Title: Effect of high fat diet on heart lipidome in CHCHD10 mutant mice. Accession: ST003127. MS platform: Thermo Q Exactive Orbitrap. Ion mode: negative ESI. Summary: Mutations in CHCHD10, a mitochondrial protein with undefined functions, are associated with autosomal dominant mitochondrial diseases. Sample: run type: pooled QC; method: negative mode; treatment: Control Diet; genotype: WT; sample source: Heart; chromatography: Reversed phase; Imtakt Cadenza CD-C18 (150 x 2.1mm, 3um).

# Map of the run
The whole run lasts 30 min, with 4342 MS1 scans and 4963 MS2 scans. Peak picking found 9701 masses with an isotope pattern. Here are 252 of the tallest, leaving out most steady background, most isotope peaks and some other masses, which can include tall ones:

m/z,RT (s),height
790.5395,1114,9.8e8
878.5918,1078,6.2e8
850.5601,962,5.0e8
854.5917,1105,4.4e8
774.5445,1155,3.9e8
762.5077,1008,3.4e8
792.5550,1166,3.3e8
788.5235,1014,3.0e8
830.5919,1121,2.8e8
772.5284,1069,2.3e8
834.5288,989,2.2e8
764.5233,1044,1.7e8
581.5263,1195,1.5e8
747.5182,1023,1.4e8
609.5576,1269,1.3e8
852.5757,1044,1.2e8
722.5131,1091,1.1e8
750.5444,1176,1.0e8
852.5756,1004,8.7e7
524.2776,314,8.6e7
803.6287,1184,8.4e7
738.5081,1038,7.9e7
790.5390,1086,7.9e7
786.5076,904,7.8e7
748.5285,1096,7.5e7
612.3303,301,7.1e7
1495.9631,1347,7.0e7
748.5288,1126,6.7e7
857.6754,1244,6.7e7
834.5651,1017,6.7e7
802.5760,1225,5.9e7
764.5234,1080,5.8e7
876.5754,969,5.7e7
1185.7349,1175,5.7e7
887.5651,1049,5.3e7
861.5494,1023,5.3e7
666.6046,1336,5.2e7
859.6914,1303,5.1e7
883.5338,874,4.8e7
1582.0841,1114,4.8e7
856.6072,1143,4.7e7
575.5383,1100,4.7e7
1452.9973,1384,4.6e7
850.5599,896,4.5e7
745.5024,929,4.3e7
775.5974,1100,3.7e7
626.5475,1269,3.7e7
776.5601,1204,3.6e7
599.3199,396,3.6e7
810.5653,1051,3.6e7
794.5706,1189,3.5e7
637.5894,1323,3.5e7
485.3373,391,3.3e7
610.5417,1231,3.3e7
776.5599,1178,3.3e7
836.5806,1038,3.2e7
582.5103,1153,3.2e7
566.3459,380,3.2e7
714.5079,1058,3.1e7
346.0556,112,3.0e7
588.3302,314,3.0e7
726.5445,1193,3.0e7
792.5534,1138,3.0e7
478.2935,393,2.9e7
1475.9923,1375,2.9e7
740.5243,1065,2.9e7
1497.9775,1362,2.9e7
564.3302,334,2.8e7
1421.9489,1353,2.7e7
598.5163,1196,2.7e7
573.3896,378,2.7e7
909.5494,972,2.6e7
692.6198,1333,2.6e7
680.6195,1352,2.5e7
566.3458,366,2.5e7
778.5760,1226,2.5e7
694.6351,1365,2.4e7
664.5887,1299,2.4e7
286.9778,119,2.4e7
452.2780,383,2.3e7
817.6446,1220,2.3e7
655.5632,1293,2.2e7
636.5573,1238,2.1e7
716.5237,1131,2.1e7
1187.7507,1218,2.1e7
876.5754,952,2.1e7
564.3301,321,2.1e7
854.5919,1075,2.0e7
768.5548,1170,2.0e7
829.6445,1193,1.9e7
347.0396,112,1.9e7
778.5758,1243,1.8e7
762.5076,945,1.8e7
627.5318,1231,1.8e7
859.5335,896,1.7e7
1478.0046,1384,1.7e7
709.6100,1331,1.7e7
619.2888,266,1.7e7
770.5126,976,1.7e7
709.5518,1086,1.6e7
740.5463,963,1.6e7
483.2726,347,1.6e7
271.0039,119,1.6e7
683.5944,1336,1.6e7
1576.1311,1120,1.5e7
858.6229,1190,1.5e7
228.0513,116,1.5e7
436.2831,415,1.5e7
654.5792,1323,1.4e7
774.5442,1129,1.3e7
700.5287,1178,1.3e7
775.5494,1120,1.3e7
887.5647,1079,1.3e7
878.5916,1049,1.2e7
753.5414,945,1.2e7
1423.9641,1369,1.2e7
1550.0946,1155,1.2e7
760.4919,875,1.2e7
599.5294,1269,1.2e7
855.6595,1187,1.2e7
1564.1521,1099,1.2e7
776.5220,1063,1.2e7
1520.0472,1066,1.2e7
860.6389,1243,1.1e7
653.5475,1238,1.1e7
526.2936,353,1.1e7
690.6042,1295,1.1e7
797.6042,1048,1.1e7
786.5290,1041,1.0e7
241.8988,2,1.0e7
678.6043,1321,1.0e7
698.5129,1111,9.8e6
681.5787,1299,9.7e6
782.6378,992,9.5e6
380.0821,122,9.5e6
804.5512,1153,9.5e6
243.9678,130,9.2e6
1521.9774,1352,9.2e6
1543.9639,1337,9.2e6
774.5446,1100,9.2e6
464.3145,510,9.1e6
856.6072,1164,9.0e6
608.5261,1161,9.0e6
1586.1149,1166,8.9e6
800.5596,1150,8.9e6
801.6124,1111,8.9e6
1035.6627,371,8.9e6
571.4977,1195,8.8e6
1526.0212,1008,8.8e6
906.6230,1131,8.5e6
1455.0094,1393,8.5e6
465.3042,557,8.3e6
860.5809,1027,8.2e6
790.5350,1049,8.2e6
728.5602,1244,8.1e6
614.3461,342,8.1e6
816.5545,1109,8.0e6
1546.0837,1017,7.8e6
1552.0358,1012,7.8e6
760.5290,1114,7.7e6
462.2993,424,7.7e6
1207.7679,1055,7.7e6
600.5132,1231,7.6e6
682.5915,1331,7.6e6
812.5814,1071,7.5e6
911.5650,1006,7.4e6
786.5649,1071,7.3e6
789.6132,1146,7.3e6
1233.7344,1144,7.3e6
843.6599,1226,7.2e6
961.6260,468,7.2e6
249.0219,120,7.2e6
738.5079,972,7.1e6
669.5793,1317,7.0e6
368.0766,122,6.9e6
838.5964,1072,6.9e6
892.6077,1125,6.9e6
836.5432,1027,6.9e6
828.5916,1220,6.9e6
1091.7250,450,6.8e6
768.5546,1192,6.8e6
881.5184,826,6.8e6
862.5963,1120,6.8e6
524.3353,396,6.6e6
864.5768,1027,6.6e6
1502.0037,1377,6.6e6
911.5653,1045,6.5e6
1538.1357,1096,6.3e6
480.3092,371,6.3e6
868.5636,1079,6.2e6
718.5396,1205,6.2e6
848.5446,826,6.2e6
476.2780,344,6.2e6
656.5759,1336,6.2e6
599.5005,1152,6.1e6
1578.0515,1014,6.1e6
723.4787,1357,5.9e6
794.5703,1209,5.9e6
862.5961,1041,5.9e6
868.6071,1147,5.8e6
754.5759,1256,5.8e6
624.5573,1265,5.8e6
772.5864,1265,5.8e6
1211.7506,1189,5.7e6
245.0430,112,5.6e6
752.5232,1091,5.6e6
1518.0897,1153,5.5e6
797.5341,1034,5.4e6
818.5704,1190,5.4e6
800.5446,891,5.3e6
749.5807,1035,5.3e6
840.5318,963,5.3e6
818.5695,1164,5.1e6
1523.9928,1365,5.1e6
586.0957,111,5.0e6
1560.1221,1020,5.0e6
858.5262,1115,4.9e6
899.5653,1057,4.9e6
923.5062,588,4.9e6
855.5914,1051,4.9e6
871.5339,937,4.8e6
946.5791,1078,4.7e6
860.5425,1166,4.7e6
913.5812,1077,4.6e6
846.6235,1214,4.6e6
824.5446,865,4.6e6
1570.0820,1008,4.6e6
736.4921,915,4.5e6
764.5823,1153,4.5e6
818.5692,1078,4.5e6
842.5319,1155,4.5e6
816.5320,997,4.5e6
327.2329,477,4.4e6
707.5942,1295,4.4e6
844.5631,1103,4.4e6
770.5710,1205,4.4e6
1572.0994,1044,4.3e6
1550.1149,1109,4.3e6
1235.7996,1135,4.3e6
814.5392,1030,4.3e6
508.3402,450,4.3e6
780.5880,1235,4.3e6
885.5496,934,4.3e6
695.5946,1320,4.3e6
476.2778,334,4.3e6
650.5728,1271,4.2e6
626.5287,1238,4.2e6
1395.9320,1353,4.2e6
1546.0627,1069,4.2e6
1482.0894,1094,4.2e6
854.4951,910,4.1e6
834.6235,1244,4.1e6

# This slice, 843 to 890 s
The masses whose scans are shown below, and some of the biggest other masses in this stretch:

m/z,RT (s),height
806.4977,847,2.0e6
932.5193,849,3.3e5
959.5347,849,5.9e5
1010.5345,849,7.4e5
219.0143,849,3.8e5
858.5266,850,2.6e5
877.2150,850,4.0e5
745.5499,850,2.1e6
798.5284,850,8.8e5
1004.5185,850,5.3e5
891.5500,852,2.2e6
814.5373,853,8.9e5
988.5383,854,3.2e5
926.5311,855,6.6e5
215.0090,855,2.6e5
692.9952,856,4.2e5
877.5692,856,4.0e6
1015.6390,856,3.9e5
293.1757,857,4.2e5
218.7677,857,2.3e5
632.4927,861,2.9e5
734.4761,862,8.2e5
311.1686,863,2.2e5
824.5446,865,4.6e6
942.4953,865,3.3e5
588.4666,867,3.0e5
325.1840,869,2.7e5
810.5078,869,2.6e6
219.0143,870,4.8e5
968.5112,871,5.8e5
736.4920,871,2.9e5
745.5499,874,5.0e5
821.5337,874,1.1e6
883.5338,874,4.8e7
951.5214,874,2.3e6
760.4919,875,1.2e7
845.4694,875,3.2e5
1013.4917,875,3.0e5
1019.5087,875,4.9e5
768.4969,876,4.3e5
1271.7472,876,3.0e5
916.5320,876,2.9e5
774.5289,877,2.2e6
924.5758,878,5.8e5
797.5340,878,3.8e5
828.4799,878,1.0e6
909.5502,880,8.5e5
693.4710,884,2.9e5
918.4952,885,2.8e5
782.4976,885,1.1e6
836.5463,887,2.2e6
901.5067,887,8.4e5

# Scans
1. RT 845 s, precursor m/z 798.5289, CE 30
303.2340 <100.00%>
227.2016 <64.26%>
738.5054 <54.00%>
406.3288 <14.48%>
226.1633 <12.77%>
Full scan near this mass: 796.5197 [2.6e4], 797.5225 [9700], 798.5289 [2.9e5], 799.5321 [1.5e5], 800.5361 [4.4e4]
The fragments point to phosphatidylcholine: PC 14:0_20:4, C42H76NO8P, [M+HCOO]-.
Peak formulas, by exact mass: 227.2016 = C14H27O2-

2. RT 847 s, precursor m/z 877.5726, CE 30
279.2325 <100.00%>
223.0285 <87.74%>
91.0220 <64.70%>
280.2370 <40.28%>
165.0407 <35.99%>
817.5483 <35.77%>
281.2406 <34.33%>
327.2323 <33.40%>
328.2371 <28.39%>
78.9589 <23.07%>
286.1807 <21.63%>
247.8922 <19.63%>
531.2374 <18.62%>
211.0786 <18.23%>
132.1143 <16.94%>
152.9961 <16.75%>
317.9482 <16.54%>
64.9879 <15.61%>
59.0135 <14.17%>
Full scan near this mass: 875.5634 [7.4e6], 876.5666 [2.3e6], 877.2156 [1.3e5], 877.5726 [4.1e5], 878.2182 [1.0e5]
Not annotated.

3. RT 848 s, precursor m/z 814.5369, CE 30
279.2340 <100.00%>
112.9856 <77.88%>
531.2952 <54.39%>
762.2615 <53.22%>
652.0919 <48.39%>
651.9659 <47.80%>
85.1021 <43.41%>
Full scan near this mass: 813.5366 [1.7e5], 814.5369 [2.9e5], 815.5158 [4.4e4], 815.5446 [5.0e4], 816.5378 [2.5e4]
The ion is C47H77NO8P-. This scan alone may not settle the call. Much of the strong signal is not assigned to this ion.

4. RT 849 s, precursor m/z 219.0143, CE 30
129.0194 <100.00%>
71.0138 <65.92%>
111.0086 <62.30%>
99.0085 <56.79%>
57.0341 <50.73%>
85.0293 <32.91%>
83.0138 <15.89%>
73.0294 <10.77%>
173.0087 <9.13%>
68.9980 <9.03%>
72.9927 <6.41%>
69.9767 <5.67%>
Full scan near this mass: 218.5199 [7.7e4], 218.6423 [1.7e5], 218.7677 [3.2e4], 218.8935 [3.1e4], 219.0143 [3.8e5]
The ion is C7H7O8-.
Peak formulas, by exact mass: 173.0087 = C6H5O6- (loss of CH2O2); 129.0194 = C5H5O4- (loss of C2H2O4); 111.0086 = C5H3O3-; 99.0085 = C4H3O3-; 85.0293 = C4H5O2-; 83.0138 = C4H3O2-; 73.0294 = C3H5O2-; 72.9927 = C2HO3-; 71.0138 = C3H3O2-; 68.9980 = C3HO2-; 57.0341 = C3H5O-

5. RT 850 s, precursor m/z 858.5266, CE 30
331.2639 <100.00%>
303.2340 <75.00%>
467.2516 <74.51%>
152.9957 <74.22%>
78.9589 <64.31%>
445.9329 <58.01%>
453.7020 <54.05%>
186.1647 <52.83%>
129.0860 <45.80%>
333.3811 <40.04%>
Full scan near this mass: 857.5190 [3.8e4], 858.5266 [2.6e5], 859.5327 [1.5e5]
C48H77NO10P-; most likely C48H78NO10P as [M-H]-. No structure assigned. This scan alone may not settle the call.
Peak formulas, by exact mass: 331.2639 = C22H35O2-; 152.9957 = C3H6O5P-; 78.9589 = O3P-

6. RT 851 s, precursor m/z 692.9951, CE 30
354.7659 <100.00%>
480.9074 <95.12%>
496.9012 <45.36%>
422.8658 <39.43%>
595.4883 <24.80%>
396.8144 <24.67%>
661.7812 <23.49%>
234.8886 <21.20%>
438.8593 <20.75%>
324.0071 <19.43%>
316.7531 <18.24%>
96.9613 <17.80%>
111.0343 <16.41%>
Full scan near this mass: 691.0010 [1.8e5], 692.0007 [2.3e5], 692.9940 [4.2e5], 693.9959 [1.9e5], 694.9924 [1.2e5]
Reads as inorganic or metal-containing ion.

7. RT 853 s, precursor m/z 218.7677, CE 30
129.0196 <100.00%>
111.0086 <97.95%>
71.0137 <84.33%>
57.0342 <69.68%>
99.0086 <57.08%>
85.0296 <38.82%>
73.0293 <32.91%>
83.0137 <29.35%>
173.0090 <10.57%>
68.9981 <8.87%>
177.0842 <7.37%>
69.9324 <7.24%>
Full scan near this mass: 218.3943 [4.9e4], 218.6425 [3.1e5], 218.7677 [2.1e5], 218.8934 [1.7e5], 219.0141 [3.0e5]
Unassigned. The spectrum may be mixed.

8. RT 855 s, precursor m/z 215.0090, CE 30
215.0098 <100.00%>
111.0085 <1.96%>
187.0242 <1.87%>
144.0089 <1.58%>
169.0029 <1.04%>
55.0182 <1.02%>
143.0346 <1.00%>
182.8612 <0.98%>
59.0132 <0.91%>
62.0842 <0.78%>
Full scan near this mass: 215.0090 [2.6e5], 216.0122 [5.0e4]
Tentative composition C10H3N2O4-.

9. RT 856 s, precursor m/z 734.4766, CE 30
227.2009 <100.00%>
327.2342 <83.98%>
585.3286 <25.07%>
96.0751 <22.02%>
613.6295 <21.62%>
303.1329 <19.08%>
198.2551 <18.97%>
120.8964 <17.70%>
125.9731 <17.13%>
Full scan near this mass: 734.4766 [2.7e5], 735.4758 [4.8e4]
Tentatively the lipid PE 36:6 (C41H70NO8P, [M-H]-).

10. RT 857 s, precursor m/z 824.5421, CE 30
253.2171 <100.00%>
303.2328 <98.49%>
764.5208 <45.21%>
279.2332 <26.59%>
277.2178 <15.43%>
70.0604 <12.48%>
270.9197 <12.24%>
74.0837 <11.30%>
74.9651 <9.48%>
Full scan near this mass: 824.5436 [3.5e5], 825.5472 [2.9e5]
phosphatidylcholine; PC 16:1_20:4; C44H78NO8P; [M+HCOO]-. Double-bond positions are not determined.
Peak formulas, by exact mass: 303.2328 = C20H31O2-; 279.2332 = C18H31O2-; 277.2178 = C18H29O2-; 253.2171 = C16H29O2-

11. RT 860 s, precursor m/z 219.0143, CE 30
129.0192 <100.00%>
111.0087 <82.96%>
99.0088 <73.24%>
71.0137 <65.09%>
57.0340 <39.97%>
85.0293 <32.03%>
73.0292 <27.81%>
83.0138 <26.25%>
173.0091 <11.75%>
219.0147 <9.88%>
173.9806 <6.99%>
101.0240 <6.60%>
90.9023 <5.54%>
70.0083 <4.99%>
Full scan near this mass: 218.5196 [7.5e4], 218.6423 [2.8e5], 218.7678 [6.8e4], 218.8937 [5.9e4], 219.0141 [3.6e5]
The ion is C7H7O8-.
Peak formulas, by exact mass: 219.0147 = precursor; 173.0091 = C6H5O6- (loss of CH2O2); 129.0192 = C5H5O4- (loss of C2H2O4); 111.0087 = C5H3O3-; 101.0240 = C4H5O3-; 99.0088 = C4H3O3-; 85.0293 = C4H5O2-; 83.0138 = C4H3O2-; 73.0292 = C3H5O2-; 71.0137 = C3H3O2-; 57.0340 = C3H5O-

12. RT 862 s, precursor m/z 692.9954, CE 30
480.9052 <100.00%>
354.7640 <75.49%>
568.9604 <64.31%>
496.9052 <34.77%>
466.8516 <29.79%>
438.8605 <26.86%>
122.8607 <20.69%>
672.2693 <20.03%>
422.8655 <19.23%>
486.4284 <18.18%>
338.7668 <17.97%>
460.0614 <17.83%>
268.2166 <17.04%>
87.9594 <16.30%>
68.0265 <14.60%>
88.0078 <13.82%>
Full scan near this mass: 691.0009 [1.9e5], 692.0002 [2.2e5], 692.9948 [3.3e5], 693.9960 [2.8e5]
Reads as inorganic or metal-containing ion.

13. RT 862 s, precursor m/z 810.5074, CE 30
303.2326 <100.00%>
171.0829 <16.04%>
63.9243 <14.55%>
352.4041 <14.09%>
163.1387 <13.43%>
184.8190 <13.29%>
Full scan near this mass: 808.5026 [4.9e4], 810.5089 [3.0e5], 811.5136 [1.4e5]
Tentatively the lipid PE 42:10 (C47H74NO8P, [M-H]-).
Peak formulas, by exact mass: 303.2326 = C20H31O2-

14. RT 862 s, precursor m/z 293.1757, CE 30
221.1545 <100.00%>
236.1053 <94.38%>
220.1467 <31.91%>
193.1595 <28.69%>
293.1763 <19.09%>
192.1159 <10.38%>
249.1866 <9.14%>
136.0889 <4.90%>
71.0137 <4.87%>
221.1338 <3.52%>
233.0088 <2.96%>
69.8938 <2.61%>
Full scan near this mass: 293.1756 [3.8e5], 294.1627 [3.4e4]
Likely CC(C)(C)C1=CC(O)(CCC(=O)O)C=C(C(C)(C)C)C1=O or a close isomer (C17H26O4, [M-H]-).
Ranked candidates for C17H26O4 [M-H]-: CC(C)(C)C1=CC(O)(CCC(=O)O)C=C(C(C)(C)C)C1=O, p=0.44; something else, p=0.56
Peak formulas, by exact mass: 293.1763 = precursor; 249.1866 = C16H25O2- (loss of CO2); 236.1053 = C13H16O4-•; 221.1545 = C14H21O2- (loss of C3H4O2); 220.1467 = C14H20O2-•; 193.1595 = C13H21O-; 192.1159 = C12H16O2-•; 71.0137 = C3H3O2-

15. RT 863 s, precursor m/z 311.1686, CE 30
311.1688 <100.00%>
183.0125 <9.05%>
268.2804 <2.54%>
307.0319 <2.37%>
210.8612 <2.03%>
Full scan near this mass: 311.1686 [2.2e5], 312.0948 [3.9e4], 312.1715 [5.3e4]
Tentative composition C17H27O3S-.
Ranked candidates for C17H28O3S [M-H]-: 4-undecylbenzenesulfonic acid, CCCCCCCCCCCc1ccc(S(=O)(=O)O)cc1, p=0.13; 4-undecan-3-ylbenzenesulfonic acid, CCCCCCCCC(CC)c1ccc(S(=O)(=O)O)cc1, p=0.04; C11-LAS, CCCCCCC(CCCC)c1ccc(S(=O)(=O)O)cc1, p=0.04; something else, p=0.79
Peak formulas, by exact mass: 311.1688 = precursor; 183.0125 = C8H7O3S-

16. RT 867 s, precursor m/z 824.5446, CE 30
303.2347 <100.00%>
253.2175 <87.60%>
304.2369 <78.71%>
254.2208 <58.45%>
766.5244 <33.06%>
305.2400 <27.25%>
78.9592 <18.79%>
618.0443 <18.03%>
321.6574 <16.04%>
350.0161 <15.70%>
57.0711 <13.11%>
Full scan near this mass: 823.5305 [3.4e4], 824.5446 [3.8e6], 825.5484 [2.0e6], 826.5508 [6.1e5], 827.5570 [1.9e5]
The ion is C45H79NO10P-.

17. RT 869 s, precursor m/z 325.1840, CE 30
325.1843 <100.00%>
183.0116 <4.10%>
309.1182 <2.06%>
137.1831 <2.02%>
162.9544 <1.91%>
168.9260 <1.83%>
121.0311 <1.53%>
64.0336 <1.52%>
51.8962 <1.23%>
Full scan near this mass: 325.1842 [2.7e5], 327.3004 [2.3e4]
Tentative composition C18H29O3S-.

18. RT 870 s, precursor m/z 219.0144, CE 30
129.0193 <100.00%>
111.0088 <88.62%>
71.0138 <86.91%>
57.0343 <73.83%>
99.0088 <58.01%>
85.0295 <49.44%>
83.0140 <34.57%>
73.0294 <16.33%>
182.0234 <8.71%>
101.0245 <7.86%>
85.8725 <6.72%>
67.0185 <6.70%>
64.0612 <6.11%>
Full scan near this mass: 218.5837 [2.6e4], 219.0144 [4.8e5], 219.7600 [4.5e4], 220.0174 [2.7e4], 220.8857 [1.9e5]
The ion is C7H7O8-.
Peak formulas, by exact mass: 129.0193 = C5H5O4- (loss of C2H2O4); 111.0088 = C5H3O3-; 101.0245 = C4H5O3-; 99.0088 = C4H3O3-; 85.0295 = C4H5O2-; 83.0140 = C4H3O2-; 73.0294 = C3H5O2-; 71.0138 = C3H3O2-; 67.0185 = C4H3O-; 57.0343 = C3H5O-

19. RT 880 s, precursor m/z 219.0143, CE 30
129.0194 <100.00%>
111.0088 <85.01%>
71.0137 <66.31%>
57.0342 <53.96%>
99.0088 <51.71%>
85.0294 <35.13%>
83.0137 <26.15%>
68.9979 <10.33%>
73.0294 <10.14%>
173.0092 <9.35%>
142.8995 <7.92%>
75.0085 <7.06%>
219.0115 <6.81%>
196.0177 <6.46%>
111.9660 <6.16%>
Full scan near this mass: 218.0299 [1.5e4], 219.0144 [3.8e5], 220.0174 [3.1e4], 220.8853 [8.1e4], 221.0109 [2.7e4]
The ion is C7H7O8-.
Peak formulas, by exact mass: 173.0092 = C6H5O6- (loss of CH2O2); 129.0194 = C5H5O4- (loss of C2H2O4); 111.0088 = C5H3O3-; 99.0088 = C4H3O3-; 85.0294 = C4H5O2-; 83.0137 = C4H3O2-; 75.0085 = C2H3O3-; 73.0294 = C3H5O2-; 71.0137 = C3H3O2-; 68.9979 = C3HO2-; 57.0342 = C3H5O-

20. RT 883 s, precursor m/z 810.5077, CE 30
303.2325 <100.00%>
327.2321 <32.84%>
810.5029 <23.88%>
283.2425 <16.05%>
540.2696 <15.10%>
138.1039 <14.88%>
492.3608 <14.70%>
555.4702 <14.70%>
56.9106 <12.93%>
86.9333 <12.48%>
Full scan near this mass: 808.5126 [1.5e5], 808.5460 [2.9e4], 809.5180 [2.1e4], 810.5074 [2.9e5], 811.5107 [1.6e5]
The ion is C47H73NO8P-.
Peak formulas, by exact mass: 810.5029 = precursor; 492.3608 = C29H51NO3P-; 327.2321 = C22H31O2-; 303.2325 = C20H31O2-; 283.2425 = C21H31-

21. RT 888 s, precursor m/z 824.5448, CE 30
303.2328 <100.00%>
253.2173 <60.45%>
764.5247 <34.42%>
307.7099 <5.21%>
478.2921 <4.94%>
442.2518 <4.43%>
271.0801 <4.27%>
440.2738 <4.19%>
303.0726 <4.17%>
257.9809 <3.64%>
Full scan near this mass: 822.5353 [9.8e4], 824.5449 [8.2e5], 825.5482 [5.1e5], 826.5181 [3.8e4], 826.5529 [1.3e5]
Fragments are those of a phosphatidylcholine. Mass fits PC 16:1_20:4, C44H78NO8P, as [M+HCOO]-.
Peak formulas, by exact mass: 764.5247 = C43H75NO8P- (loss of C2H4O2); 442.2518 = C26H37NO3P-; 303.2328 = C20H31O2-; 253.2173 = C16H29O2-

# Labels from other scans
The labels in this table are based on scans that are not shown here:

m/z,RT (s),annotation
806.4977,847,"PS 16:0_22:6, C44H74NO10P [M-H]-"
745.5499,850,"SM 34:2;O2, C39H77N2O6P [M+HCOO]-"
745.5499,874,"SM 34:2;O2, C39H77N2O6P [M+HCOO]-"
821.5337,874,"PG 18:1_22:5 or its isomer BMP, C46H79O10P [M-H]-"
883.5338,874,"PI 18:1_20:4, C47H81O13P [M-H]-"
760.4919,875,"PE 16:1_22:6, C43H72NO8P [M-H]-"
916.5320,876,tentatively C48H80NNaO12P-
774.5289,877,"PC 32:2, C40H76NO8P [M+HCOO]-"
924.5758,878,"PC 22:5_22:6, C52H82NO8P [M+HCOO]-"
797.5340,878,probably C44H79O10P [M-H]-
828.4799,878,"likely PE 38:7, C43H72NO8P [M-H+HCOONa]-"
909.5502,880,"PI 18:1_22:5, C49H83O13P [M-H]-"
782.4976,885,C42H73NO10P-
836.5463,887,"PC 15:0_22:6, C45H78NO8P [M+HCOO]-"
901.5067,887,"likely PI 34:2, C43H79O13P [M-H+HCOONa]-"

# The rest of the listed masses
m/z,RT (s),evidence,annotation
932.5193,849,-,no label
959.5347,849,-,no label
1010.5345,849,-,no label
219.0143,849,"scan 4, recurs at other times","C7H7O8- (perhaps background, or a peak's tail)"
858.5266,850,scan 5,probably C48H78NO10P [M-H]-
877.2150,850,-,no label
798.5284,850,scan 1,"PC 14:0_20:4, C42H76NO8P [M+HCOO]-"
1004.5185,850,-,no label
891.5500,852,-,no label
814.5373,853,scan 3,probably C47H77NO8P- (the spectrum may be mixed)
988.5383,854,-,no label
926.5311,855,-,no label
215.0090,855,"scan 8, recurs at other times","tentatively C10H3N2O4- (perhaps background, or a peak's tail)"
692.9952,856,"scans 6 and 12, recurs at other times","probably an inorganic or metal-containing ion (perhaps background, or a peak's tail)"
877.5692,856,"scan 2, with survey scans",probably an isotope peak of 874.5599
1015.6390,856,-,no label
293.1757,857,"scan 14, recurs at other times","likely CC(C)(C)C1=CC(O)(CCC(=O)O)C=C(C(C)(C)C)C1=O or an isomer, C17H26O4 [M-H]-, usually a lab contaminant (perhaps background, or a peak's tail)"
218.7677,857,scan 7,no label
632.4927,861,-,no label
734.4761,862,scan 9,"tentatively PE 36:6, C41H70NO8P [M-H]-"
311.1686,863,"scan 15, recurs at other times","tentatively C17H27O3S- (perhaps background, or a peak's tail)"
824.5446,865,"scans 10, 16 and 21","PC 16:1_20:4, C44H78NO8P [M+HCOO]-"
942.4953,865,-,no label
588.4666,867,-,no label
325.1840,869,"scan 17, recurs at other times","tentatively C18H29O3S- (perhaps background, or a peak's tail)"
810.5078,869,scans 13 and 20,"tentatively PE 42:10, C47H74NO8P [M-H]-"
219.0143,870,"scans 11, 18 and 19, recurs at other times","C7H7O8- (perhaps background, or a peak's tail)"
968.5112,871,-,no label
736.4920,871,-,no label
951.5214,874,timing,probably [M-H+HCOONa]- of the molecule that gives 883.5338 (PI 18:1_20:4)
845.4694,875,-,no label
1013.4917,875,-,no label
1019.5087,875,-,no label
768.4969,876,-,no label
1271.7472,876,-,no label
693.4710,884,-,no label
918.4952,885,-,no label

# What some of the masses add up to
- At 874 s, 2 masses probably come from one molecule, PI 18:1_20:4 (C47H81O13P): 883.5338 [M-H]- and 951.5214 [M-H+HCOONa]-.